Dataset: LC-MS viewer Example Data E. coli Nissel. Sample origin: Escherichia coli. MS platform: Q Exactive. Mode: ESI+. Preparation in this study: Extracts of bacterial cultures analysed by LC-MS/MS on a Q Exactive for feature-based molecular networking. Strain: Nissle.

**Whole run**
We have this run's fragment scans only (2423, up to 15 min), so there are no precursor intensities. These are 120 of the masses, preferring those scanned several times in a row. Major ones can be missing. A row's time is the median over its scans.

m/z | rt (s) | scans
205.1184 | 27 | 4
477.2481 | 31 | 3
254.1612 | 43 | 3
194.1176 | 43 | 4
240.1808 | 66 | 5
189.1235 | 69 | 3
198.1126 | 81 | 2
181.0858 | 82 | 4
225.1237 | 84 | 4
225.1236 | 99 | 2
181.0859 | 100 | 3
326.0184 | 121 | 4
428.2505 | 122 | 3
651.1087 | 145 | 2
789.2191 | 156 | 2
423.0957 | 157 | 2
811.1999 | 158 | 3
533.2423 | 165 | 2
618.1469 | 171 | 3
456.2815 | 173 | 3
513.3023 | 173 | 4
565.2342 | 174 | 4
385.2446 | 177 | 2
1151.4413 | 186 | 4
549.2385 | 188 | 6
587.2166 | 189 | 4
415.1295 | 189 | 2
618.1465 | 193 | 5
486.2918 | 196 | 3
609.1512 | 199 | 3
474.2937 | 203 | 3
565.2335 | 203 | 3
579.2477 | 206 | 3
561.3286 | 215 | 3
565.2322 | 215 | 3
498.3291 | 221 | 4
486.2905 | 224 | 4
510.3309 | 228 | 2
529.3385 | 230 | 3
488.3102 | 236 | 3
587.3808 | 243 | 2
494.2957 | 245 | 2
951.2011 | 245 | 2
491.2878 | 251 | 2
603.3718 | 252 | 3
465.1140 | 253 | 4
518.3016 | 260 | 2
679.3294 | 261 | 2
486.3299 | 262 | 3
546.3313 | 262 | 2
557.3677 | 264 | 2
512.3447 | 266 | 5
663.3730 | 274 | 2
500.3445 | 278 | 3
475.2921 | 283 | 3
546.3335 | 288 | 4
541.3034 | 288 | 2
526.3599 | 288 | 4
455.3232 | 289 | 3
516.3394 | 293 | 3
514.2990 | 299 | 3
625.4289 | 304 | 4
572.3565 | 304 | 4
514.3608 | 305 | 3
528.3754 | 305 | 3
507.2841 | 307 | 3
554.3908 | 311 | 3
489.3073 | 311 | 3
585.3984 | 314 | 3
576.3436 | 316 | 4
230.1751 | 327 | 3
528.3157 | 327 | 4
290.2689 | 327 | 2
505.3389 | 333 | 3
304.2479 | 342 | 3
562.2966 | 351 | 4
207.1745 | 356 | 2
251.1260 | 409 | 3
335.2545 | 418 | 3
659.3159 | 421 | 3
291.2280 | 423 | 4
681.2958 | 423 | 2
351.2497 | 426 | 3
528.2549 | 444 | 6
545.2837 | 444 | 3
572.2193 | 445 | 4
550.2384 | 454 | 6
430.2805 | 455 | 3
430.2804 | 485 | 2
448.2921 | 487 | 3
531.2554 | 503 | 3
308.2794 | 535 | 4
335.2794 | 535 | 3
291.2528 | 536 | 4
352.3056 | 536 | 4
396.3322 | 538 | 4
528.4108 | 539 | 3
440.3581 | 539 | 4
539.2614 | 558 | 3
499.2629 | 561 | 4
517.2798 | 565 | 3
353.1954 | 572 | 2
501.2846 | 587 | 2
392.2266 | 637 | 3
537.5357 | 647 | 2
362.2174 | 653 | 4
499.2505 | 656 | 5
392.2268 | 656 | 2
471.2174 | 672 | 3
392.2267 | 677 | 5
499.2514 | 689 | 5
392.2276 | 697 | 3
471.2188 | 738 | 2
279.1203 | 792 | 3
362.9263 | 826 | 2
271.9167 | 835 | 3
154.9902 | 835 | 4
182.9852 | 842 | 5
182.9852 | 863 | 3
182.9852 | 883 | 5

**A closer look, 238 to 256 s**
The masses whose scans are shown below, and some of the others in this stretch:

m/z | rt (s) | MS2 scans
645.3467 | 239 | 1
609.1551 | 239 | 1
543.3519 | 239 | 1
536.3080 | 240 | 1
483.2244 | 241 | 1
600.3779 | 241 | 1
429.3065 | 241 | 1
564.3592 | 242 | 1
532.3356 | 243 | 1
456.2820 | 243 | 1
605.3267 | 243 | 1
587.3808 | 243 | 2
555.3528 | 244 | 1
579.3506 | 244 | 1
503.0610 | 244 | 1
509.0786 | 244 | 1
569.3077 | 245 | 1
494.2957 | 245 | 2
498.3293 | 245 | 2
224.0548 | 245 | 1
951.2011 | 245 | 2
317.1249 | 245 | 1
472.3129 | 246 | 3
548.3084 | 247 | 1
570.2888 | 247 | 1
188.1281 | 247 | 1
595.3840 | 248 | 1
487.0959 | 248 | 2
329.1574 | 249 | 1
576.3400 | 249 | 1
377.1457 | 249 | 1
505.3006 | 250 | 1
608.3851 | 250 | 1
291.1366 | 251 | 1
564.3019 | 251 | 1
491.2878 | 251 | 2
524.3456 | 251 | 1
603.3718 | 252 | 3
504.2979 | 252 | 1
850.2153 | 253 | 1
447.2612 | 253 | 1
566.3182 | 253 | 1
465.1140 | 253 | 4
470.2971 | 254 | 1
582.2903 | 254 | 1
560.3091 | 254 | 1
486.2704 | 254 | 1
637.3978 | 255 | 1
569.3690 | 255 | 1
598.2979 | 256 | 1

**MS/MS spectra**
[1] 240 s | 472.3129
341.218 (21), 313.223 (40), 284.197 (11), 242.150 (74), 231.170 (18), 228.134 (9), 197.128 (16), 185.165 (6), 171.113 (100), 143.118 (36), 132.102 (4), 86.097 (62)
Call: C22H42N5O6+; most likely C22H41N5O6 as [M+H]+. No structure assigned. (p = 1.00). Class: Polypeptides.
Assigned peaks:
- m/z 86.097 C5H12N+
- m/z 132.102 C6H14NO2+
- m/z 143.118 C7H15N2O+
- m/z 171.113 C8H15N2O2+
- m/z 185.165 C10H21N2O+
- m/z 197.128 C10H17N2O2+
- m/z 228.134 C10H18N3O3+
- m/z 231.170 C11H23N2O3+
- m/z 242.150 C11H20N3O3+
- m/z 284.197 C14H26N3O3+ (C8H16N2O3 lost)
- m/z 313.223 C15H29N4O3+ (C7H13NO3 lost)
- m/z 341.218 C16H29N4O4+ (C6H13NO2 lost)

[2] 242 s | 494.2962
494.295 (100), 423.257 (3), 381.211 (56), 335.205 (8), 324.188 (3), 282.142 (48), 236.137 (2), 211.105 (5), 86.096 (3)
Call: Elutes with scan 1, and the two masses fit one molecule, C22H41N5O6, as [M+H]+ there and [M+Na]+ here. The ion is then C22H41N5NaO6+.
Assigned peaks:
- m/z 86.096 C5H12N+
- m/z 211.105 C8H16N2NaO3+
- m/z 236.137 C10H19N3NaO2+
- m/z 282.142 C11H21N3NaO4+
- m/z 324.188 C11H26N5O6+ (C11H15Na lost)
- m/z 335.205 C15H28N4NaO3+ (C7H13NO3 lost)
- m/z 381.211 C16H30N4NaO5+ (C6H11NO lost)
- m/z 423.257 C19H36N4NaO5+ (C3H5NO lost)
- m/z 494.295 C22H41N5NaO6+ precursor

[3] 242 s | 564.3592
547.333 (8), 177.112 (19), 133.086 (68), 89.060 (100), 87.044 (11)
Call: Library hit: dodecaethylene glycol; C24H50O13; [M+NH4]+; OCCOCCOCCOCCOCCOCCOCCOCCOCCOCCOCCOCCO.
Assigned peaks:
- m/z 87.044 C4H7O2+
- m/z 89.060 C4H9O2+ from *CCOCCO
- m/z 133.086 C6H13O3+ from *CCOCCOCCO
- m/z 177.112 C8H17O4+ from *CCOCCOCCOCCO
- m/z 547.333 C24H51O13+ (NH3 lost)

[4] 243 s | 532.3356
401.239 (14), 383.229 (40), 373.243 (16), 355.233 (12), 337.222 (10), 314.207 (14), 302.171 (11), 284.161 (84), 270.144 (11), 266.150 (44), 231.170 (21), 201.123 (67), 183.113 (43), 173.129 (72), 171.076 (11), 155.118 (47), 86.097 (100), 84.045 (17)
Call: C24H46N5O8+; most likely C24H45N5O8 as [M+H]+. No structure assigned. (p = 1.00).
Assigned peaks:
- m/z 84.045 C4H6NO+
- m/z 86.097 C5H12N+
- m/z 155.118 C8H15N2O+
- m/z 171.076 C7H11N2O3+
- m/z 173.129 C8H17N2O2+
- m/z 183.113 C9H15N2O2+
- m/z 201.123 C9H17N2O3+
- m/z 231.170 C11H23N2O3+
- m/z 266.150 C13H20N3O3+
- m/z 270.144 C12H20N3O4+
- m/z 284.161 C13H22N3O4+
- m/z 302.171 C13H24N3O5+
- m/z 314.207 C15H28N3O4+
- m/z 337.222 C16H33O7+ (C8H13N5O lost)
- m/z 373.243 C17H33N4O5+ (C7H13NO3 lost)
- m/z 383.229 C18H31N4O5+ (C6H15NO3 lost)
- m/z 401.239 C18H33N4O6+ (C6H13NO2 lost)

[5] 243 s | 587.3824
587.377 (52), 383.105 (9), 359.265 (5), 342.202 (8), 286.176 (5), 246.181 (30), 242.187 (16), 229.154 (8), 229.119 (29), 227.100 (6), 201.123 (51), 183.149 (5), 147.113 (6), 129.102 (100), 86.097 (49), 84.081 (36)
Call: Fragments with one fitting formula: 147.113 C6H15N2O2+, 129.102 C6H13N2O+, 86.097 C5H12N+, 84.081 C5H10N+.

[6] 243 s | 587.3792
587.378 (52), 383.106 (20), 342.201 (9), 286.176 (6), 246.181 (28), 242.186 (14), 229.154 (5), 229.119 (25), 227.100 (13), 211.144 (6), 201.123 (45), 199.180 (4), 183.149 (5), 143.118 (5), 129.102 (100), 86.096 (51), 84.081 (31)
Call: Fragments with one fitting formula: 129.102 C6H13N2O+, 86.096 C5H12N+, 84.081 C5H10N+.

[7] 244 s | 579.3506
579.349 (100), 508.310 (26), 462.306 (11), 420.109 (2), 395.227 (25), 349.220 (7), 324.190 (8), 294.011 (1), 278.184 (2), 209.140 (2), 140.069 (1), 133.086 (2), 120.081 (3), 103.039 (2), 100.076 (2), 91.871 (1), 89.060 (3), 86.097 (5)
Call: Fragments with one fitting formula: 133.086 C6H13O3+, 120.081 C8H10N+, 103.039 C4H7O3+, 100.076 C5H10NO+, 89.060 C4H9O2+, 86.097 C5H12N+.

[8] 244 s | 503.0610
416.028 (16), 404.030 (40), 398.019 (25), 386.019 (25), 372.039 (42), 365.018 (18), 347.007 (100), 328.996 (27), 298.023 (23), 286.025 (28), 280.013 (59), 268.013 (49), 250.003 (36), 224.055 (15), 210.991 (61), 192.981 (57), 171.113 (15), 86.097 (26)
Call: Fragments with one fitting formula: 171.113 C8H15N2O2+, 86.097 C5H12N+.

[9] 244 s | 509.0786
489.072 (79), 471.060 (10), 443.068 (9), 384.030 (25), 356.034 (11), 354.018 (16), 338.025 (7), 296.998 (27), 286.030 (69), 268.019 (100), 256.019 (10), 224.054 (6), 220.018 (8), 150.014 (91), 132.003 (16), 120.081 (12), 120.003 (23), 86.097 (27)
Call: Neutral losses: HF to 489.072. Fragments with one fitting formula: 120.081 C8H10N+, 86.097 C5H12N+.

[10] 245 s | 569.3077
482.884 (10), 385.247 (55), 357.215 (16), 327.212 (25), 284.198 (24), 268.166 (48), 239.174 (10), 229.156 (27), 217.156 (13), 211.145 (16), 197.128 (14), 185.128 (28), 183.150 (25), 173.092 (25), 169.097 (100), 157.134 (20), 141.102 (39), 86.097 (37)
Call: Fragments with one fitting formula: 173.092 C7H13N2O3+, 169.097 C8H13N2O2+, 141.102 C7H13N2O+, 86.097 C5H12N+.

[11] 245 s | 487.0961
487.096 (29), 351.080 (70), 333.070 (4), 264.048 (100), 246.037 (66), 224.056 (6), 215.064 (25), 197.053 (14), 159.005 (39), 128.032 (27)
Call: Likely 2,3-dihydroxy-N-benzoylserine dimer, O=C(NC(COC(=O)C(CO)NC(=O)c1cccc(O)c1O)C(=O)O)c1cccc(O)c1O (C20H20N2O11, [M+Na]+). (p = 0.74).
Assigned peaks:
- m/z 128.032 C3H7NNaO3+
- m/z 159.005 C7H4NaO3+
- m/z 197.053 C6H10N2NaO4+
- m/z 215.064 C6H12N2NaO5+
- m/z 224.056 C10H10NO5+
- m/z 246.037 C10H9NNaO5+
- m/z 264.048 C10H11NNaO6+
- m/z 333.070 C13H14N2NaO7+ (C7H6O4 lost)
- m/z 351.080 C13H16N2NaO8+ (C7H4O3 lost)
- m/z 487.096 C20H20N2NaO11+ precursor
Structure candidates for C20H20N2O11 [M+Na]+, most likely first:
- 2,3-dihydroxy-N-benzoylserine dimer, O=C(NC(COC(=O)C(CO)NC(=O)c1cccc(O)c1O)C(=O)O)c1cccc(O)c1O, p=0.74
- not listed, p=0.26

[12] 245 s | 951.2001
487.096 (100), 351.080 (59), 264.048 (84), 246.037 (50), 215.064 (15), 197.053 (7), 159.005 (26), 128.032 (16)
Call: Appears at about the same time as scan 11, and together they fit one molecule, C20H20N2O11, as [M+Na]+ there and [2M+Na]+ here. Tentatively 2,3-dihydroxy-N-benzoylserine dimer, O=C(NC(COC(=O)C(CO)NC(=O)c1cccc(O)c1O)C(=O)O)c1cccc(O)c1O (C20H20N2O11, [2M+Na]+). This ion alone may not settle the call. (p = 0.64).
Assigned peaks:
- m/z 128.032 C3H7NNaO3+
- m/z 159.005 C7H4NaO3+
- m/z 197.053 C6H10N2NaO4+
- m/z 215.064 C6H12N2NaO5+
- m/z 246.037 C10H9NNaO5+
- m/z 264.048 C10H11NNaO6+

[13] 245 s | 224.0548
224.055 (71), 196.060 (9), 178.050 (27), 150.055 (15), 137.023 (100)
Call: Ion formula probably C10H10NO5+. (p = 0.64).
Assigned peaks:
- m/z 137.023 C7H5O3+ (C3H5NO2 lost)
- m/z 150.055 C8H8NO2+ (C2H2O3 lost)
- m/z 178.050 C9H8NO3+ (CH2O2 lost)
- m/z 196.060 C9H10NO4+ (CO lost)
- m/z 224.055 C10H10NO5+ precursor

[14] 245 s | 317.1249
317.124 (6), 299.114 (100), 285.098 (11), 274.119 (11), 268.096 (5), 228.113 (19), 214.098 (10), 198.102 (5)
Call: C15H17N4O4+; most likely C15H16N4O4 as [M+H]+. No structure assigned. (p = 0.97).
Assigned peaks:
- m/z 198.102 C12H12N3+ (C3H5NO4 lost)
- m/z 214.098 C12H12N3O+ (C3H5NO3 lost)
- m/z 228.113 C13H14N3O+ (C2H3NO3 lost)
- m/z 274.119 C14H16N3O3+ (HNCO lost)
- m/z 285.098 C14H13N4O3+ (CH4O lost)
- m/z 299.114 C15H15N4O3+ (H2O lost)
- m/z 317.124 C15H17N4O4+ precursor

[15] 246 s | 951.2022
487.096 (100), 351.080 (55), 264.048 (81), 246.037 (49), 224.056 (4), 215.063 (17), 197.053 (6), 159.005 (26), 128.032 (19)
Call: Elutes with scan 11, and the two masses fit one molecule, C20H20N2O11, as [M+Na]+ there and [2M+Na]+ here. Tentatively 2,3-dihydroxy-N-benzoylserine dimer, O=C(NC(COC(=O)C(CO)NC(=O)c1cccc(O)c1O)C(=O)O)c1cccc(O)c1O (C20H20N2O11, [2M+Na]+). This ion alone may not settle the call. (p = 0.69).
Assigned peaks:
- m/z 128.032 C3H7NNaO3+
- m/z 159.005 C7H4NaO3+
- m/z 197.053 C6H10N2NaO4+
- m/z 224.056 C10H10NO5+
- m/z 246.037 C10H9NNaO5+
- m/z 264.048 C10H11NNaO6+

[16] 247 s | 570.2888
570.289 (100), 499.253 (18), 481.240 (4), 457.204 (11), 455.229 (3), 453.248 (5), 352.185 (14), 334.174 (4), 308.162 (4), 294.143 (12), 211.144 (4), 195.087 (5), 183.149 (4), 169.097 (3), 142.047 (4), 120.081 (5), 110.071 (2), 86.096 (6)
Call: Fragments with one fitting formula: 169.097 C8H13N2O2+, 120.081 C8H10N+, 110.071 C5H8N3+, 86.096 C5H12N+.

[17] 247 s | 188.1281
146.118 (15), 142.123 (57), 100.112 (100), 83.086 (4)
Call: C9H18NO3+; most likely C9H17NO3 as [M+H]+. No structure assigned. (p = 0.99). Class: Carboxylic acids and derivatives.
Assigned peaks:
- m/z 83.086 C6H11+ (C3H7NO3 lost)
- m/z 100.112 C6H14N+ (C3H4O3 lost)
- m/z 142.123 C8H16NO+ (CH2O2 lost)
- m/z 146.118 C7H16NO2+ (C2H2O lost)
Structure candidates for C9H17NO3 [M+H]+, most likely first:
- 2-acetamidoheptanoic acid, CCCCCC(NC(C)=O)C(=O)O, p=0.32
- not listed, p=0.68

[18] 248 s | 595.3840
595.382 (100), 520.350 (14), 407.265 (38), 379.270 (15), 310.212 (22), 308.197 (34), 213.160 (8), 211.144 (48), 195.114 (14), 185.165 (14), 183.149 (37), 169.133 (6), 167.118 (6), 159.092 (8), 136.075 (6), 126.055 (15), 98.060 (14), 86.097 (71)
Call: C29H51N6O7+; most likely C29H50N6O7 as [M+H]+. No structure assigned. (p = 1.00).
Assigned peaks:
- m/z 86.097 C5H12N+
- m/z 98.060 C5H8NO+
- m/z 126.055 C6H8NO2+
- m/z 136.075 C8H10NO+
- m/z 159.092 C10H11N2+
- m/z 167.118 C9H15N2O+
- m/z 169.133 C9H17N2O+
- m/z 183.149 C10H19N2O+
- m/z 185.165 C10H21N2O+
- m/z 195.114 C10H15N2O2+
- m/z 211.144 C11H19N2O2+
- m/z 213.160 C11H21N2O2+
- m/z 308.197 C16H26N3O3+
- m/z 310.212 C16H28N3O3+
- m/z 407.265 C21H35N4O4+ (C8H16N2O3 lost)
- m/z 520.350 C27H46N5O5+ (C2H5NO2 lost)
- m/z 595.382 C29H51N6O7+ precursor

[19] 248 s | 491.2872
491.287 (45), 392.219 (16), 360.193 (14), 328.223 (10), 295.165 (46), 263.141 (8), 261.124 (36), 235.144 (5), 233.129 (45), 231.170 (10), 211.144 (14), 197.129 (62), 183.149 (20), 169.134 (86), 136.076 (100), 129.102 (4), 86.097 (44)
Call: C25H39N4O6+; most likely C25H38N4O6 as [M+H]+. No structure assigned. (p = 0.82).
Assigned peaks:
- m/z 86.097 C5H12N+
- m/z 129.102 C6H13N2O+
- m/z 136.076 C8H10NO+
- m/z 169.134 C9H17N2O+
- m/z 183.149 C10H19N2O+
- m/z 197.129 C10H17N2O2+
- m/z 211.144 C11H19N2O2+
- m/z 231.170 C11H23N2O3+
- m/z 233.129 C13H17N2O2+
- m/z 235.144 C13H19N2O2+
- m/z 261.124 C14H17N2O3+
- m/z 295.165 C15H23N2O4+ (C10H16N2O2 lost)
- m/z 328.223 C16H30N3O4+ (C9H9NO2 lost)
- m/z 360.193 C19H26N3O4+ (C6H13NO2 lost)
- m/z 392.219 C20H30N3O5+ (C5H9NO lost)
- m/z 491.287 C25H39N4O6+ precursor

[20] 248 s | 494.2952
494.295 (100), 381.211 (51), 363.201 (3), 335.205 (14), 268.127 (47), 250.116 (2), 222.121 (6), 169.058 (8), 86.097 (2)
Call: Elutes with scan 1, and together they fit one molecule, C22H41N5O6, as [M+H]+ there and [M+Na]+ here. The ion is then C22H41N5NaO6+.
Assigned peaks:
- m/z 86.097 C5H12N+
- m/z 169.058 C5H10N2NaO3+
- m/z 222.121 C9H17N3NaO2+
- m/z 250.116 C10H17N3NaO3+
- m/z 268.127 C10H19N3NaO4+
- m/z 335.205 C15H28N4NaO3+ (C7H13NO3 lost)
- m/z 363.201 C16H28N4NaO4+ (C6H13NO2 lost)
- m/z 381.211 C16H30N4NaO5+ (C6H11NO lost)
- m/z 494.295 C22H41N5NaO6+ precursor

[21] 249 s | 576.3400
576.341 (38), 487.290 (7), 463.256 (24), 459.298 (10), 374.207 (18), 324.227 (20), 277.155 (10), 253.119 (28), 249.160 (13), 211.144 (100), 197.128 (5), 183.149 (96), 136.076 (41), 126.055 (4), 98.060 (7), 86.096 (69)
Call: C29H46N5O7+; most likely C29H45N5O7 as [M+H]+. No structure assigned. (p = 0.99).
Assigned peaks:
- m/z 86.096 C5H12N+
- m/z 98.060 C5H8NO+
- m/z 126.055 C6H8NO2+
- m/z 136.076 C8H10NO+
- m/z 183.149 C10H19N2O+
- m/z 197.128 C10H17N2O2+
- m/z 211.144 C11H19N2O2+
- m/z 249.160 C14H21N2O2+
- m/z 253.119 C12H17N2O4+
- m/z 277.155 C15H21N2O3+
- m/z 324.227 C17H30N3O3+
- m/z 374.207 C20H28N3O4+
- m/z 459.298 C25H39N4O4+ (C4H7NO3 lost)
- m/z 463.256 C23H35N4O6+ (C6H11NO lost)
- m/z 487.290 C26H39N4O5+ (C3H7NO2 lost)
- m/z 576.341 C29H46N5O7+ precursor

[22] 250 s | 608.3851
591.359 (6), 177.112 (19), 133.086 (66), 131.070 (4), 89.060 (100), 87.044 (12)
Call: [M+NH4]+ of C26H54O14. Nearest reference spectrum HO-PEG13-OH, OCCOCCOCCOCCOCCOCCOCCOCCOCCOCCOCCOCCOCCO; the fit is partial, so an isomer is as likely.
Assigned peaks:
- m/z 87.044 C4H7O2+
- m/z 89.060 C4H9O2+
- m/z 133.086 C6H13O3+
- m/z 177.112 C8H17O4+

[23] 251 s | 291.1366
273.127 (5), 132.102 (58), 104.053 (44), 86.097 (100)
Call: C12H23N2O4S+; most likely C12H22N2O4S as [M+H]+. No structure assigned. (p = 0.99).
Assigned peaks:
- m/z 86.097 C5H12N+
- m/z 104.053 C4H10NS+ (C8H13NO4 lost)
- m/z 132.102 C6H14NO2+ (C6H9NO2S lost)
- m/z 273.127 C12H21N2O3S+ (H2O lost)
Structure candidates for C12H22N2O4S [M+H]+, most likely first:
- CSCCC(NC=O)C(=O)NC(CC(C)C)C(=O)O, p=0.15
- CCC(C)C(NC(=O)C(CCSC)NC=O)C(=O)O (in silico), p=0.04
- not listed, p=0.81

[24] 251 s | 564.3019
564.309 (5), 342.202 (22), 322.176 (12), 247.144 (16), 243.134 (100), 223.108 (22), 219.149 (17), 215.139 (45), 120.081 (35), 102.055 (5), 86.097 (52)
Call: C27H42N5O8+; most likely C27H41N5O8 as [M+H]+. No structure assigned. (p = 0.95).
Assigned peaks:
- m/z 86.097 C5H12N+
- m/z 102.055 C4H8NO2+
- m/z 120.081 C8H10N+
- m/z 215.139 C10H19N2O3+
- m/z 219.149 C13H19N2O+
- m/z 223.108 C11H15N2O3+
- m/z 243.134 C11H19N2O4+
- m/z 247.144 C14H19N2O2+
- m/z 322.176 C16H24N3O4+
- m/z 342.202 C16H28N3O5+
- m/z 564.309 C27H42N5O8+ precursor

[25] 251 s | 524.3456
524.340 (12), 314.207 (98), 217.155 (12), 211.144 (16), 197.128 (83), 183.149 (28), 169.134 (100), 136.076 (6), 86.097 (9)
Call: Fragments with one fitting formula: 169.134 C9H17N2O+, 136.076 C8H10NO+, 86.097 C5H12N+.

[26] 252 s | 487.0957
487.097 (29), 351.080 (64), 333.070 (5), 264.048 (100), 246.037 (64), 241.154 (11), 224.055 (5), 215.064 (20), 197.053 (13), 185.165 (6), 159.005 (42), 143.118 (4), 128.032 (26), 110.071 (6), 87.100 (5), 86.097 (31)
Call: Likely 2,3-dihydroxy-N-benzoylserine dimer, O=C(NC(COC(=O)C(CO)NC(=O)c1cccc(O)c1O)C(=O)O)c1cccc(O)c1O (C20H20N2O11, [M+Na]+). (p = 0.73). Class: Peptidomimetics.
Assigned peaks:
- m/z 86.097 C5H12N+
- m/z 128.032 C3H7NNaO3+
- m/z 159.005 C7H4NaO3+
- m/z 197.053 C6H10N2NaO4+
- m/z 215.064 C6H12N2NaO5+
- m/z 224.055 C10H10NO5+
- m/z 246.037 C10H9NNaO5+
- m/z 264.048 C10H11NNaO6+
- m/z 333.070 C13H14N2NaO7+ (C7H6O4 lost)
- m/z 351.080 C13H16N2NaO8+ (C7H4O3 lost)
- m/z 487.097 C20H20N2NaO11+ precursor
Structure candidates for C20H20N2O11 [M+Na]+, most likely first:
- 2,3-dihydroxy-N-benzoylserine dimer, O=C(NC(COC(=O)C(CO)NC(=O)c1cccc(O)c1O)C(=O)O)c1cccc(O)c1O, p=0.73
- not listed, p=0.27

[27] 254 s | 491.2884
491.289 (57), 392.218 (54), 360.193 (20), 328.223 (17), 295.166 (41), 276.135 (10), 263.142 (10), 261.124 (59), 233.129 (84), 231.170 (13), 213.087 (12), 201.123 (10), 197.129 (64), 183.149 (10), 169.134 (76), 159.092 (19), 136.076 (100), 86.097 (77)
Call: C25H39N4O6+; most likely C25H38N4O6 as [M+H]+. No structure assigned. This scan alone may not settle the call. (p = 0.74).
Assigned peaks:
- m/z 86.097 C5H12N+
- m/z 136.076 C8H10NO+
- m/z 159.092 C10H11N2+
- m/z 169.134 C9H17N2O+
- m/z 183.149 C10H19N2O+
- m/z 197.129 C10H17N2O2+
- m/z 201.123 C9H17N2O3+
- m/z 213.087 C9H13N2O4+
- m/z 231.170 C11H23N2O3+
- m/z 233.129 C13H17N2O2+
- m/z 261.124 C14H17N2O3+
- m/z 263.142 C17H17N3+•
- m/z 276.135 C14H18N3O3+
- m/z 295.166 C15H23N2O4+ (C10H16N2O2 lost)
- m/z 328.223 C16H30N3O4+ (C9H9NO2 lost)
- m/z 360.193 C19H26N3O4+ (C6H13NO2 lost)
- m/z 392.218 C20H30N3O5+ (C5H9NO lost)
- m/z 491.289 C25H39N4O6+ precursor

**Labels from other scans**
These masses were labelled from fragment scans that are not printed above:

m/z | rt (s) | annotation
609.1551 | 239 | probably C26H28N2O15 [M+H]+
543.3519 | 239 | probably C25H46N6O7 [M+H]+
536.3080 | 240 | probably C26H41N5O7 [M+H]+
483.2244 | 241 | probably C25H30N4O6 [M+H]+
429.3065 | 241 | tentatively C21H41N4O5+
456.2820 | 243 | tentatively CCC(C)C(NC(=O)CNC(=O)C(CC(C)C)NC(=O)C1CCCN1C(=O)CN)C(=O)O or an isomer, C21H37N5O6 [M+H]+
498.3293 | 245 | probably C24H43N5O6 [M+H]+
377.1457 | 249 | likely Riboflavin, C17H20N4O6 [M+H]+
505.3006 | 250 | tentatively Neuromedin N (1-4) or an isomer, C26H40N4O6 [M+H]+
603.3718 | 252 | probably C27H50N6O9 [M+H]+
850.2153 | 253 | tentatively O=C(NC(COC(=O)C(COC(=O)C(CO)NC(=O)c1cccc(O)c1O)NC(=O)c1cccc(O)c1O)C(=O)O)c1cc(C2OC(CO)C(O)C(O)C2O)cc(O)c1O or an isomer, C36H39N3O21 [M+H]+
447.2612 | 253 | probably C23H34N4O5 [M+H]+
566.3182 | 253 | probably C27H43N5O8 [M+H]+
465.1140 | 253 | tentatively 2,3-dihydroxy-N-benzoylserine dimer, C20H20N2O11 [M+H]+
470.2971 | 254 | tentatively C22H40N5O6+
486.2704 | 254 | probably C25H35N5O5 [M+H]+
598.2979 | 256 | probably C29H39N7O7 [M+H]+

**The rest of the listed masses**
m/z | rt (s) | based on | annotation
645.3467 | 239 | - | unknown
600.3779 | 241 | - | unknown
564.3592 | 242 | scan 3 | putatively dodecaethylene glycol, C24H50O13 [M+NH4]+, usually a lab contaminant
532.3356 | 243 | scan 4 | probably C24H45N5O8 [M+H]+
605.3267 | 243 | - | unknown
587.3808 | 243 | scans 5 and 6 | unknown
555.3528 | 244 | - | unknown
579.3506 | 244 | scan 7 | unknown
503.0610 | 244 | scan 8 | unknown
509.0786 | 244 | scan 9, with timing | probably [M+2Na-H]+ of the molecule that gives 487.0959 (likely 2,3-dihydroxy-N-benzoylserine dimer)
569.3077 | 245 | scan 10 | unknown
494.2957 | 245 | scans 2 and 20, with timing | probably [M+Na]+ of the molecule that gives 472.3129 (C22H41N5O6)
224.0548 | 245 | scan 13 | tentatively C10H10NO5+
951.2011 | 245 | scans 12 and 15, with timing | probably [2M+Na]+ of the molecule that gives 487.0959 (likely 2,3-dihydroxy-N-benzoylserine dimer)
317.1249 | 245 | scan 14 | probably C15H16N4O4 [M+H]+
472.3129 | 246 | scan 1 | probably C22H41N5O6 [M+H]+
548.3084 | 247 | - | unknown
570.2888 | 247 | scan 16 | unknown
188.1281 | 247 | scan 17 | probably C9H17NO3 [M+H]+
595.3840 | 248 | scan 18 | probably C29H50N6O7 [M+H]+
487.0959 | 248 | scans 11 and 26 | likely 2,3-dihydroxy-N-benzoylserine dimer, C20H20N2O11 [M+Na]+
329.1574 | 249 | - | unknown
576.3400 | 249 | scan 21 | probably C29H45N5O7 [M+H]+
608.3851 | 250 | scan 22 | tentatively HO-PEG13-OH or an isomer, C26H54O14 [M+NH4]+, usually a lab contaminant
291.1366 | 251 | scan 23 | probably C12H22N2O4S [M+H]+
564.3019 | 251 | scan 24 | probably C27H41N5O8 [M+H]+
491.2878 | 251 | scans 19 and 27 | probably C25H38N4O6 [M+H]+
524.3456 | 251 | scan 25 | unknown
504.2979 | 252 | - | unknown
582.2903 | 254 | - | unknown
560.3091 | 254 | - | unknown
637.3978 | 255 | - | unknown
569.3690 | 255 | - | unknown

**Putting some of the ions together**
- At 246 s, 2 masses probably come from one molecule, C22H41N5O6: 472.3129 [M+H]+ and 494.2957 [M+Na]+.
- At 248 s, 3 masses probably come from one molecule, likely 2,3-dihydroxy-N-benzoylserine dimer (C20H20N2O11): 487.0959 [M+Na]+, 509.0786 [M+2Na-H]+ and 951.2011 [2M+Na]+.